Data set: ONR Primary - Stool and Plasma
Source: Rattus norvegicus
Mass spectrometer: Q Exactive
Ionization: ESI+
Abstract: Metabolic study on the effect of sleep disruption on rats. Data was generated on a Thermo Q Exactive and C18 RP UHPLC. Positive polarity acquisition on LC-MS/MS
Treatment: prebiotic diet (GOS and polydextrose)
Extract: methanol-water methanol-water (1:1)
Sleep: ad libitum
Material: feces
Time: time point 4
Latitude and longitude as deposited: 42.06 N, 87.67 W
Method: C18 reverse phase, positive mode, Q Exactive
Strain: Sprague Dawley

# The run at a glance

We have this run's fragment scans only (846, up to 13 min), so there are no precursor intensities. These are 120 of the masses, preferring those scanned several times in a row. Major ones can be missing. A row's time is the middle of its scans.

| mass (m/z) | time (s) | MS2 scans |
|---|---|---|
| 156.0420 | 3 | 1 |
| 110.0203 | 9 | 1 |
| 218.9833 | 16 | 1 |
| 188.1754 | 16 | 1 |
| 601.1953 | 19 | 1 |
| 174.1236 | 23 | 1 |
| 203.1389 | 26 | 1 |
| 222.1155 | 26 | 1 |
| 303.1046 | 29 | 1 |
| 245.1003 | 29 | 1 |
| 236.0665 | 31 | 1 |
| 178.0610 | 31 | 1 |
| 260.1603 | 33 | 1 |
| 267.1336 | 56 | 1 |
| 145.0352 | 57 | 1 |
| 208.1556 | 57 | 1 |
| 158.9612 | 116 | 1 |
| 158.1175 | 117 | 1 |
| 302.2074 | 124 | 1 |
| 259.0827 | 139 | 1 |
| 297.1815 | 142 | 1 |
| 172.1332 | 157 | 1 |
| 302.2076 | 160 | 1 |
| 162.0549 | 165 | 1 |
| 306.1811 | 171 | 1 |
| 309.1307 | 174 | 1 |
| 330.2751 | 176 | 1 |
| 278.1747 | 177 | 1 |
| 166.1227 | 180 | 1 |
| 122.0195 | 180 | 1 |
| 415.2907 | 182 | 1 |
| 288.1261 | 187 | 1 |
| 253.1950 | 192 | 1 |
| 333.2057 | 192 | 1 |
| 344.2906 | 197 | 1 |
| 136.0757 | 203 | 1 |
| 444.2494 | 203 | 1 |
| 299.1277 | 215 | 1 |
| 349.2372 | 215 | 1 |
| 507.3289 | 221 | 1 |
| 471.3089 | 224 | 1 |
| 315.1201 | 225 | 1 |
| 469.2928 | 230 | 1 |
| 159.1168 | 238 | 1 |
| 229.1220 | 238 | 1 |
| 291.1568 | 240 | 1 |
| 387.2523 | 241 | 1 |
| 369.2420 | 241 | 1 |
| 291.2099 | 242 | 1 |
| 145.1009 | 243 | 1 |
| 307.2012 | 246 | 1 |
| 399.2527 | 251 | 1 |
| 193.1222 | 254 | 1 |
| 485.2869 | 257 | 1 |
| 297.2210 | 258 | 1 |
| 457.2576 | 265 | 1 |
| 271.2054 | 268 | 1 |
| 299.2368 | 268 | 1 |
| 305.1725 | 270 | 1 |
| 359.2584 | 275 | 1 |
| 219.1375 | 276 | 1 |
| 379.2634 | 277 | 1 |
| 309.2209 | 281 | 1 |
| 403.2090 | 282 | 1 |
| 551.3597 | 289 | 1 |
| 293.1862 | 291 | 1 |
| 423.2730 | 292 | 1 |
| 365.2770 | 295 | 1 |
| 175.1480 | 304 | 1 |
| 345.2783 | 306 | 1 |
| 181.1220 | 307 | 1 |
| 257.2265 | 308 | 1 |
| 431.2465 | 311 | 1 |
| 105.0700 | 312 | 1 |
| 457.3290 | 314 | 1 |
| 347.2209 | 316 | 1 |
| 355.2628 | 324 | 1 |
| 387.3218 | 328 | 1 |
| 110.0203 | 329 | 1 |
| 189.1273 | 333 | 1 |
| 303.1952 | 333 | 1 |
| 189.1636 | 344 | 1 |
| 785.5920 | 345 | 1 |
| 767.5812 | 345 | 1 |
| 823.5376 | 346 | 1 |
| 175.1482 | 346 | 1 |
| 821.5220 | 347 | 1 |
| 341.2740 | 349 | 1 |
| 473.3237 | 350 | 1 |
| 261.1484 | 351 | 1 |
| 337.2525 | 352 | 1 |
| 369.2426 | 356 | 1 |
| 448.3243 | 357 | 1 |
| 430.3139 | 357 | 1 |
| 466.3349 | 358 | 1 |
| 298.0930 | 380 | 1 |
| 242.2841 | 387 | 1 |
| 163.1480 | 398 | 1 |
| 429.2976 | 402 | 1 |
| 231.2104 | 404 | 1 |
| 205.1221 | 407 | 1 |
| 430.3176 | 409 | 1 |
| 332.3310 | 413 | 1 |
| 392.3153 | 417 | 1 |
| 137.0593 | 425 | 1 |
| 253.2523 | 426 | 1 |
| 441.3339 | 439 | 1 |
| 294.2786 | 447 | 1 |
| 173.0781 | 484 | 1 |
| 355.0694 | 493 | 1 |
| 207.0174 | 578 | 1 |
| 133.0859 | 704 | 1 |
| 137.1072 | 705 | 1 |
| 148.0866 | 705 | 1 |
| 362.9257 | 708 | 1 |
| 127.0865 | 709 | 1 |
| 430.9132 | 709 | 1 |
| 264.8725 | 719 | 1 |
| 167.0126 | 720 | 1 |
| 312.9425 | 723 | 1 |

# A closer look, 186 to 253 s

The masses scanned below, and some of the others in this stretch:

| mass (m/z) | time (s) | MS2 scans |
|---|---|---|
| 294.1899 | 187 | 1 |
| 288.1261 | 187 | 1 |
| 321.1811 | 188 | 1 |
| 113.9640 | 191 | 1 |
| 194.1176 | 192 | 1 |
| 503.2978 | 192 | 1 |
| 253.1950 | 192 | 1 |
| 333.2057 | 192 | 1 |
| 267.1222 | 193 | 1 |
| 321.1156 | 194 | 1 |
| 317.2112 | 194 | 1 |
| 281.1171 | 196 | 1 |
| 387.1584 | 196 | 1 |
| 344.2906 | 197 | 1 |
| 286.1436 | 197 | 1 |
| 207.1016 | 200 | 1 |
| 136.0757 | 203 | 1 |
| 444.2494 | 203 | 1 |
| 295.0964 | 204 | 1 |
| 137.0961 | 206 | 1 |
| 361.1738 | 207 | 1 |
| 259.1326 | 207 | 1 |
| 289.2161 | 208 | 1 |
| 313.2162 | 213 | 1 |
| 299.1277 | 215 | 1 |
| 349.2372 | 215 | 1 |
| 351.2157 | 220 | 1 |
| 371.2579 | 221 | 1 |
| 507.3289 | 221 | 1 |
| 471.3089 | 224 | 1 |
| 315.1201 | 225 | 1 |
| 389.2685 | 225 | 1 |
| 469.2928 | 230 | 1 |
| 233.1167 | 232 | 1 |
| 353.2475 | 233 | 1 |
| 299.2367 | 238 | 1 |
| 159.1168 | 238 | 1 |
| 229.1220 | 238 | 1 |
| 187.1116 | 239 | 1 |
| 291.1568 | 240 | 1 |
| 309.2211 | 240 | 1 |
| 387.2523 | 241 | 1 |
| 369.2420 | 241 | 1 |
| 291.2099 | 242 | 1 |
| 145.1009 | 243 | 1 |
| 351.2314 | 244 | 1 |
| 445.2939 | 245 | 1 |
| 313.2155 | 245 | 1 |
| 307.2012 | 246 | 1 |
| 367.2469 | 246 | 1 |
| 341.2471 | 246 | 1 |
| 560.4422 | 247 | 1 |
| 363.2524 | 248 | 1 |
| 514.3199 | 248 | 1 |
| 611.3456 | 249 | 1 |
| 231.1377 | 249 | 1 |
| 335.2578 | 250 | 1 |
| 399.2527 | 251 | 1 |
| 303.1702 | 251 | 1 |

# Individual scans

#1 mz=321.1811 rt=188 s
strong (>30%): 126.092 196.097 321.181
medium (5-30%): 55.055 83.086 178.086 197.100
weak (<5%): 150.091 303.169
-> Best ion formula, uncertain: C17H25N2O4+. Estimated probability 0.81.
Annotated peaks: 55.055 = C4H7+; 83.086 = C6H11+; 126.092 = C7H12NO+; 178.086 = C10H12NO2+; 196.097 = C10H14NO3+; 321.181 = C17H25N2O4+ (precursor)

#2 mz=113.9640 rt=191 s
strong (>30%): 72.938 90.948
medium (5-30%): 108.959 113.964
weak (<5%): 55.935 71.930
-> Reads as iron adduct ion (FeC2H4NO+). Estimated probability 0.97.

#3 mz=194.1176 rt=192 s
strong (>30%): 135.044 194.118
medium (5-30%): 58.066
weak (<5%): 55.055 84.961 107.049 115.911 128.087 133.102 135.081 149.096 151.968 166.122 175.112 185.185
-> [M]+ of C11H16NO2; best candidate, uncertain: (4-carboxyphenyl)methyl-trimethylazanium, C[N+](C)(C)Cc1ccc(C(=O)O)cc1. Estimated probability 0.56.
Annotated peaks: 58.066 = C3H8N+; 107.049 = C7H7O+; 133.102 = C10H13+; 135.044 = C8H7O2+; 135.081 = C9H11O+; 149.096 = C10H13O+; 194.118 = C11H16NO2+ (precursor)
Ranked candidates for C11H16NO2 [M]+: 56% (4-carboxyphenyl)methyl-trimethylazanium, C[N+](C)(C)Cc1ccc(C(=O)O)cc1; 6% (3-carboxyphenyl)methyl-trimethylazanium, C[N+](C)(C)Cc1cccc(C(=O)O)c1; 38% other

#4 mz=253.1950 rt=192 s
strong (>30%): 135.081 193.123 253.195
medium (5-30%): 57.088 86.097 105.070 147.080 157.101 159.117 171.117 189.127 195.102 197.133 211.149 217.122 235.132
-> Ion formula C19H25+; adduct and structure open. This scan alone may not settle the call. Much of the strong signal is not assigned to this ion.

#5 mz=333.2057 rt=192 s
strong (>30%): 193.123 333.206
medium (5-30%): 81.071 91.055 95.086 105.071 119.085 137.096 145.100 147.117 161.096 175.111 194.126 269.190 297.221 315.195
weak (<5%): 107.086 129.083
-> [M+H]+ of C20H28O4; a weak lead is Marrubiin, CC1CC2OC(=O)C3(C)CCCC(C)(C23)C1(O)CCc1ccoc1 or something close to it. Estimated probability 0.52.
Annotated peaks: 81.071 = C6H9+; 91.055 = C7H7+; 95.086 = C7H11+; 105.071 = C8H9+; 107.086 = C8H11+; 119.085 = C9H11+; 137.096 = C9H13O+; 147.117 = C11H15+; 161.096 = C11H13O+; 175.111 = C12H15O+; 193.123 = C12H17O2+; 269.190 = C19H25O+; 315.195 = C20H27O3+; 333.206 = C20H29O4+ (precursor)
Ranked candidates for C20H28O4 [M+H]+: 47% Marrubiin, CC1CC2OC(=O)C3(C)CCCC(C)(C23)C1(O)CCc1ccoc1; 23% CC1CCC2C3(C)CCCC2(OC3=O)C1(C)CCC1=CC(=O)OC1; 4% CC(=CC1CC(C)=CC(=O)O1)CCCC(C)C1=CC(=O)C(C)(C)O1; 26% other

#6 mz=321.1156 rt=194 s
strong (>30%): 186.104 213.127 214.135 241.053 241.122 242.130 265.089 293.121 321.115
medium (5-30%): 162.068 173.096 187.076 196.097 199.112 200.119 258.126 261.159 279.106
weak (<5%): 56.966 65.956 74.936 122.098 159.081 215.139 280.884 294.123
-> Tentative formulas, best first: C17H21O4S+, score 0.78. Under C17H21O4S+: assigned ions: 293.121 C16H21O3S+, 279.106 C15H19O3S+, 265.089 C14H17O3S+, 241.122 C16H17O2+, 241.053 C11H13O4S+, 213.127 C15H17O+, 199.112 C14H15O+, 187.076 C12H11O2+, 173.096 C12H13O+, 159.081 C11H11O+. Precursor loses CO to 293.121.

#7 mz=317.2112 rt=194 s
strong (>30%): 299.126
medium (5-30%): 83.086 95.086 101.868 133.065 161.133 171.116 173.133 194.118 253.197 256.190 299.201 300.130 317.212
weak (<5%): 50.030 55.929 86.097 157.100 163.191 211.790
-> Ion C20H29O3+, likely [M+H]+ of C20H28O3; structure open. Much of the strong signal is not assigned to this ion.

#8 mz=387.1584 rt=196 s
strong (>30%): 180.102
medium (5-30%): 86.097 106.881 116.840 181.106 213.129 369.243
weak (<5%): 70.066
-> Best ion formula, uncertain: C17H27N2O6S+. This scan alone may not settle the call. Estimated probability 0.80.
Annotated peaks: 70.066 = C4H8N+; 86.097 = C5H12N+; 180.102 = C10H14NO2+

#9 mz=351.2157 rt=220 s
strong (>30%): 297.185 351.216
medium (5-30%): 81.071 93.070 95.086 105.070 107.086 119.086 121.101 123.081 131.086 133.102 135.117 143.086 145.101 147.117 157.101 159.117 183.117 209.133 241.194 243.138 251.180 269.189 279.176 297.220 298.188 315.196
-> Level 3: related to the [M+H]+ ion of 3-alpha-7-beta-12-keto, CC(CCC(=O)O)C1CCC2C3C(O)CC4CC(O)CCC4(C)C3CC(=O)C12C, with -C4H8 (-56.0626 Da). Ion C20H31O5+, neutral C20H30O5. The scaffold is a hypothesis.
Annotated peaks: 81.071 = C6H9+; 93.070 = C7H9+; 95.086 = C7H11+; 105.070 = C8H9+; 107.086 = C8H11+; 119.086 = C9H11+; 121.101 = C9H13+; 123.081 = C8H11O+; 131.086 = C10H11+; 133.102 = C10H13+; 143.086 = C11H11+; 145.101 = C11H13+; 147.117 = C11H15+; 157.101 = C12H13+; 159.117 = C12H15+; 183.117 = C14H15+; 251.180 = C19H23+; 279.176 = C20H23O+; 297.185 = C20H25O2+; 315.196 = C20H27O3+; 351.216 = C20H31O5+ (precursor)

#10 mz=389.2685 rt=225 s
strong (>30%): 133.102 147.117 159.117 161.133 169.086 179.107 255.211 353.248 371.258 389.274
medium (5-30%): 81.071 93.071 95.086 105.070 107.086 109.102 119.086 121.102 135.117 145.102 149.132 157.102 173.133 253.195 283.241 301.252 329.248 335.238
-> Level 3: related to the [M+H]+ ion of 9-acetyl-17-hydroxy-10,14-dimethyl-20-oxahexacyclo[11.9.0.0<2,10>.0<4,9>.0<14, 19>.0<19,21>]docosane, CC(=O)C12CCCCC1CC1C3CC4OC45CC(O)CCC5(C)C3CCC12C, with +O -CH2 (+1.9793 Da). Likely C24H36O4, observed as [M+H]+. The formula is firmer than the structure.
Annotated peaks: 81.071 = C6H9+; 93.071 = C7H9+; 95.086 = C7H11+; 105.070 = C8H9+; 107.086 = C8H11+; 109.102 = C8H13+; 119.086 = C9H11+; 121.102 = C9H13+; 133.102 = C10H13+; 135.117 = C10H15+; 145.102 = C11H13+; 147.117 = C11H15+; 149.132 = C11H17+; 157.102 = C12H13+; 159.117 = C12H15+; 161.133 = C12H17+; 173.133 = C13H17+; 179.107 = C11H15O2+; 335.238 = C24H31O+; 353.248 = C24H33O2+; 371.258 = C24H35O3+; 389.274 = C24H37O4+ (precursor)

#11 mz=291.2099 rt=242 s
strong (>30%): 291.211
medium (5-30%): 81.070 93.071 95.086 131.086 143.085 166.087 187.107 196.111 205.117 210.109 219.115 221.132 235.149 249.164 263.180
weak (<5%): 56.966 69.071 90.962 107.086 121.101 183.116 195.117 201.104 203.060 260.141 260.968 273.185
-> Best ion formula, uncertain: C22H27+. This ion alone may not settle the call. Estimated probability 0.55.
Annotated peaks: 69.071 = C5H9+; 81.070 = C6H9+; 93.071 = C7H9+; 95.086 = C7H11+; 107.086 = C8H11+; 121.101 = C9H13+; 131.086 = C10H11+; 143.085 = C11H11+; 195.117 = C15H15+; 221.132 = C17H17+; 235.149 = C18H19+; 249.164 = C19H21+; 263.180 = C20H23+; 291.211 = C22H27+ (precursor)

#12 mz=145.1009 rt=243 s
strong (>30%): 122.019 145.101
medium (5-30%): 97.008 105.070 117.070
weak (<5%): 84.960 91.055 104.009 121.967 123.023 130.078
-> Ion formula C11H13+; adduct and structure open. Much of the strong signal is not assigned to this ion.

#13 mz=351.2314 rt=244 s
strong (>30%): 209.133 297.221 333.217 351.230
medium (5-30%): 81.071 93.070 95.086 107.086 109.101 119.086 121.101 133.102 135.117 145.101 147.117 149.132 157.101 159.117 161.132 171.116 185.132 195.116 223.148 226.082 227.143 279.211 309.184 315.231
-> Small ions: 159.117 C12H15+, 157.101 C12H13+, 149.132 C11H17+, 147.117 C11H15+, 135.117 C10H15+, 133.102 C10H13+, 121.101 C9H13+, 119.086 C9H11+, 109.101 C8H13+, 107.086 C8H11+, 95.086 C7H11+, 93.070 C7H9+.

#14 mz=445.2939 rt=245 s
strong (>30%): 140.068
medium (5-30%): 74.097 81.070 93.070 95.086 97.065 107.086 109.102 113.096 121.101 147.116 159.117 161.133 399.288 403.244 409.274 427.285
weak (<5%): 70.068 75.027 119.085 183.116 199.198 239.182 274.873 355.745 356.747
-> Ion formula C27H41O5+; adduct and structure open.

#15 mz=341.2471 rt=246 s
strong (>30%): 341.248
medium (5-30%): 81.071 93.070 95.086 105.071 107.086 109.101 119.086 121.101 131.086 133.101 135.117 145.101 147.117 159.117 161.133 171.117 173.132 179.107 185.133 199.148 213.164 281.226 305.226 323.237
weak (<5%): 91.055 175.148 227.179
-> Ion C23H33O2+, likely [M+H-2H2O]+ of C23H36O4; structure open. Estimated probability 0.84.
Annotated peaks: 81.071 = C6H9+; 91.055 = C7H7+; 93.070 = C7H9+; 95.086 = C7H11+; 105.071 = C8H9+; 107.086 = C8H11+; 109.101 = C8H13+; 119.086 = C9H11+; 121.101 = C9H13+; 131.086 = C10H11+; 133.101 = C10H13+; 135.117 = C10H15+; 145.101 = C11H13+; 147.117 = C11H15+; 159.117 = C12H15+; 161.133 = C12H17+; 171.117 = C13H15+; 173.132 = C13H17+; 175.148 = C13H19+; 179.107 = C11H15O2+; 185.133 = C14H17+; 199.148 = C15H19+; 213.164 = C16H21+; 281.226 = C21H29+; 305.226 = C23H29+; 323.237 = C23H31O+; 341.248 = C23H33O2+ (precursor)
Ranked candidates for C23H36O4 [M+H-2H2O]+: 8% CC(CC(=O)O)C1CCC2C3C=CC4CC(O)CCC4(C)C3CC(O)C12C; 3% CC(CC(=O)O)C1C=CC2C3C(O)CC4CC(O)CCC4(C)C3CCC12C (in silico); 89% other

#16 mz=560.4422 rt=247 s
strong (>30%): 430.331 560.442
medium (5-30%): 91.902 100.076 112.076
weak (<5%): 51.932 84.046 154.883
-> Ion C33H58N3O4+, likely [M+H]+ of C33H57N3O4; structure open. Estimated probability 0.75.
Annotated peaks: 84.046 = C4H6NO+; 100.076 = C5H10NO+; 112.076 = C6H10NO+; 430.331 = C27H44NO3+; 560.442 = C33H58N3O4+ (precursor)
Ranked candidates for C33H57N3O4 [M+H]+: 17% CC(=O)NCCCCNCCCNC(=O)CC=C(C)C1CCC2C3C(O)CC4CC(O)CCC4(C)C3CCC12C (in silico); 83% other

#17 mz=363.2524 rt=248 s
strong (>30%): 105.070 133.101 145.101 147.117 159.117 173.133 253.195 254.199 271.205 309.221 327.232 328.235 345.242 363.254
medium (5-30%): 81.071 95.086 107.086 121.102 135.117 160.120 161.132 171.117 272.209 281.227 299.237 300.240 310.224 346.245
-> Ion C22H35O4+, likely [M+H]+ of C22H34O4; structure open. Estimated probability 0.82.
Annotated peaks: 81.071 = C6H9+; 95.086 = C7H11+; 105.070 = C8H9+; 107.086 = C8H11+; 121.102 = C9H13+; 133.101 = C10H13+; 135.117 = C10H15+; 145.101 = C11H13+; 147.117 = C11H15+; 159.117 = C12H15+; 161.132 = C12H17+; 171.117 = C13H15+; 173.133 = C13H17+; 253.195 = C19H25+; 281.227 = C21H29+; 299.237 = C21H31O+; 309.221 = C22H29O+; 327.232 = C22H31O2+; 345.242 = C22H33O3+; 363.254 = C22H35O4+ (precursor)
Ranked candidates: 12% Dinorhyocholic acid, CC(C(=O)O)C1CCC2C3C(O)C(O)C4CC(O)CCC4(C)C3CCC12C as [M+H-H2O]+; 9% CC1C(=O)OC2CC3C4CCC5CC(O)C(O)CC5(C)C4CCC3(C)C21 as [M+H]+; 8% CC(C(=O)O)C1CCC2C3CCC4CC(O)CCC4(C)C3C(=O)CC12C as [M+H]+; 7% Dinoravicholic acid, CC(C(=O)O)C1C(O)CC2C3C(O)CC4CC(O)CCC4(C)C3CCC21C as [M+H-H2O]+; 64% other

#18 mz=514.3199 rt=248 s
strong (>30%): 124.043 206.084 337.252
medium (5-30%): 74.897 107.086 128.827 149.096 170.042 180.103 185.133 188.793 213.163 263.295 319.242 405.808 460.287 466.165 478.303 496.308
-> Ion C27H48NO6S+, likely [M+H]+ of C27H47NO6S; structure open. Estimated probability 0.94.
Annotated peaks: 107.086 = C8H11+; 124.043 = C3H10NO2S+; 149.096 = C10H13O+; 185.133 = C14H17+; 206.084 = C8H16NO3S+; 213.163 = C16H21+; 319.242 = C24H31+
Ranked candidates for C27H47NO6S [M+H]+: 16% CC(CCC(=O)NCCS(C)(=O)=O)C1CCC2C3C(O)CC4CC(O)CCC4(C)C3CC(O)C12C; 4% CC(CCC(=O)NCCS(C)(=O)=O)C1CCC2C3C(O)C(O)C4CC(O)CCC4(C)C3CCC12C (in silico); 80% other

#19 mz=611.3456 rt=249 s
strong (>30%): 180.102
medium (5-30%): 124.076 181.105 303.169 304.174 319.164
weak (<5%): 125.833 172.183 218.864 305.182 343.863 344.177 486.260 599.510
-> Ion C33H47N4O7+, likely [M+H]+ of C33H46N4O7; structure open. This scan alone may not settle the call. Estimated probability 0.75.
Annotated peaks: 124.076 = C7H10NO+; 180.102 = C10H14NO2+; 486.260 = C26H36N3O6+

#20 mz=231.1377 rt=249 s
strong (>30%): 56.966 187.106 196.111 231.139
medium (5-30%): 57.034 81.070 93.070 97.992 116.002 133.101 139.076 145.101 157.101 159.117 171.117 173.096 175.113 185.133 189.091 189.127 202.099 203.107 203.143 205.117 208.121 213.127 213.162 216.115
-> Ion formula C15H19O2+; adduct and structure open. Estimated probability 0.99.
Annotated peaks: 57.034 = C3H5O+; 81.070 = C6H9+; 93.070 = C7H9+; 133.101 = C10H13+; 139.076 = C8H11O2+; 145.101 = C11H13+; 157.101 = C12H13+; 159.117 = C12H15+; 171.117 = C13H15+; 173.096 = C12H13O+; 175.113 = C12H15O+; 185.133 = C14H17+; 189.091 = C12H13O2+; 202.099 = C13H14O2+•; 203.107 = C13H15O2+; 203.143 = C14H19O+; 213.127 = C15H17O+; 216.115 = C14H16O2+•; 231.139 = C15H19O2+ (precursor)

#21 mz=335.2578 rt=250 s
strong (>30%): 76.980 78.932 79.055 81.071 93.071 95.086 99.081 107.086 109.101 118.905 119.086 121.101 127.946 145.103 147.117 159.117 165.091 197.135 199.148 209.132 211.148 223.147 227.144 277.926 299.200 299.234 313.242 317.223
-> Ion C21H35O3+, likely [M+H]+ of C21H34O3; structure open.

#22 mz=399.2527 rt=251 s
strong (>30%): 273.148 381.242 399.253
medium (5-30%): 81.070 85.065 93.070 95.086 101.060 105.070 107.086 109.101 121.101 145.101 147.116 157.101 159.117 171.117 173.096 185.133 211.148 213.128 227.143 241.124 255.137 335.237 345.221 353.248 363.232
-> Ion formula C25H35O4+; adduct and structure open. Estimated probability 1.00. Likely class: Prenol lipids.
Annotated peaks: 81.070 = C6H9+; 85.065 = C5H9O+; 93.070 = C7H9+; 95.086 = C7H11+; 101.060 = C5H9O2+; 105.070 = C8H9+; 107.086 = C8H11+; 109.101 = C8H13+; 121.101 = C9H13+; 145.101 = C11H13+; 147.116 = C11H15+; 157.101 = C12H13+; 159.117 = C12H15+; 171.117 = C13H15+; 173.096 = C12H13O+; 185.133 = C14H17+; 211.148 = C16H19+; 213.128 = C15H17O+; 227.143 = C16H19O+; 241.124 = C16H17O2+; 345.221 = C25H29O+; 353.248 = C24H33O2+; 363.232 = C25H31O2+; 399.253 = C25H35O4+ (precursor)

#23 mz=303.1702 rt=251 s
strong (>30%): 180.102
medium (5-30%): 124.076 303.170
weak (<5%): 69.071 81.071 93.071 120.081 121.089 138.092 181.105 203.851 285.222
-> Best ion formula, uncertain: C17H23N2O3+. Estimated probability 0.53.
Annotated peaks: 124.076 = C7H10NO+; 180.102 = C10H14NO2+; 303.170 = C17H23N2O3+ (precursor)

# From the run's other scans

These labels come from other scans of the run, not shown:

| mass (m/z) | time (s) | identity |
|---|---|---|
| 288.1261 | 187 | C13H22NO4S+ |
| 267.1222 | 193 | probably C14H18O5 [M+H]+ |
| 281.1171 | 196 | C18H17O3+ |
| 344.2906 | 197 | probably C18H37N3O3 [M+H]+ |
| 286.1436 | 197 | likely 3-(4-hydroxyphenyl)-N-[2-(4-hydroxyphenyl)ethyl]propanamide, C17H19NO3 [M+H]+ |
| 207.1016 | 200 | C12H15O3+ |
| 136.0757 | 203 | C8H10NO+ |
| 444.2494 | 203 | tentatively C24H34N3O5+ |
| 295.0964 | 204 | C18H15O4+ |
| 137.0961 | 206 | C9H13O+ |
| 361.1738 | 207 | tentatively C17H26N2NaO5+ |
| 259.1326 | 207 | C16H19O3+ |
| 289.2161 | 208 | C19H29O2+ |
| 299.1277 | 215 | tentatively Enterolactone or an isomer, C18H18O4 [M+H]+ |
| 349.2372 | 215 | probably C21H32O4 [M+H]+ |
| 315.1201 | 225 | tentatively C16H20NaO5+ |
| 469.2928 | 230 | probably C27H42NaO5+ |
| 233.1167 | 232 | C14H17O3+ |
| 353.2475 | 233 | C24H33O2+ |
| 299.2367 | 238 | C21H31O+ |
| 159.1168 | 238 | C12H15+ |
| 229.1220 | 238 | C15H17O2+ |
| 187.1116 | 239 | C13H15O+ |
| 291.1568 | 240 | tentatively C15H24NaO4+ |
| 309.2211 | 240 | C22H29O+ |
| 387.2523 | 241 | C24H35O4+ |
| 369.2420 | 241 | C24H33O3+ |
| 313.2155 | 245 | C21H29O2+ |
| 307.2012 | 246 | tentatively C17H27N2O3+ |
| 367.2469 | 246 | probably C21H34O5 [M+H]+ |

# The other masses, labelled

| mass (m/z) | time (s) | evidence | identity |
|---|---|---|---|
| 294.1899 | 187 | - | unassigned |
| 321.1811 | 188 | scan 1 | tentatively C17H25N2O4+ |
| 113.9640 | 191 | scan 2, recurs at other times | probably an iron adduct ion (perhaps background, or a peak's tail) |
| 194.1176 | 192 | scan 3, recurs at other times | tentatively (4-carboxyphenyl)methyl-trimethylazanium, C11H16NO2 [M]+, usually a lab contaminant (perhaps background, or a peak's tail) |
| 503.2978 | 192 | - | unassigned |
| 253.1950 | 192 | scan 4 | probably C19H25+ (the spectrum may be mixed) |
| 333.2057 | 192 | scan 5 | tentatively Marrubiin or an isomer, C20H28O4 [M+H]+ |
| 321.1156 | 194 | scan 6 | unassigned |
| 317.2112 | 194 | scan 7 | probably C20H28O3 [M+H]+ (the spectrum may be mixed) |
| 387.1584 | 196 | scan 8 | tentatively C17H27N2O6S+ |
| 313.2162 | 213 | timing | probably [M+H-2H2O]+ of the molecule that gives 349.2372 (C21H32O4) |
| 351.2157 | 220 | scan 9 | probably C20H30O5 [M+H]+ |
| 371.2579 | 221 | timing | probably [M+H-H2O]+ of the molecule that gives 389.2685 (C24H36O4) |
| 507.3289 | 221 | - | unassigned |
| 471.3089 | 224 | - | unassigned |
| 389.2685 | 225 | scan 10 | probably C24H36O4 [M+H]+ |
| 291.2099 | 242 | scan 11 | tentatively C22H27+ |
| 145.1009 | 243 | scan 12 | probably C11H13+ (the spectrum may be mixed) |
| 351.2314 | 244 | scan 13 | unassigned |
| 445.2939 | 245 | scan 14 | probably C27H41O5+ |
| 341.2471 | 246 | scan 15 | probably C23H36O4 [M+H-2H2O]+ |
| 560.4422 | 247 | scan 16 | probably C33H57N3O4 [M+H]+ |
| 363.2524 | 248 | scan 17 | probably C22H34O4 [M+H]+ |
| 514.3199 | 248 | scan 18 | probably C27H47NO6S [M+H]+ |
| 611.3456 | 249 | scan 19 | probably C33H46N4O7 [M+H]+ |
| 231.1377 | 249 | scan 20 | C15H19O2+ |
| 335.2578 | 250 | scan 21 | probably C21H34O3 [M+H]+ |
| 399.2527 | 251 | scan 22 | C25H35O4+ |
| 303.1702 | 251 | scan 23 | tentatively C17H23N2O3+ |

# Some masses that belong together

- At 215 s, 2 masses probably come from one molecule, C21H32O4: 349.2372 [M+H]+ and 313.2162 [M+H-2H2O]+.
- At 225 s, 2 masses probably come from one molecule, C24H36O4: 389.2685 [M+H]+ and 371.2579 [M+H-H2O]+.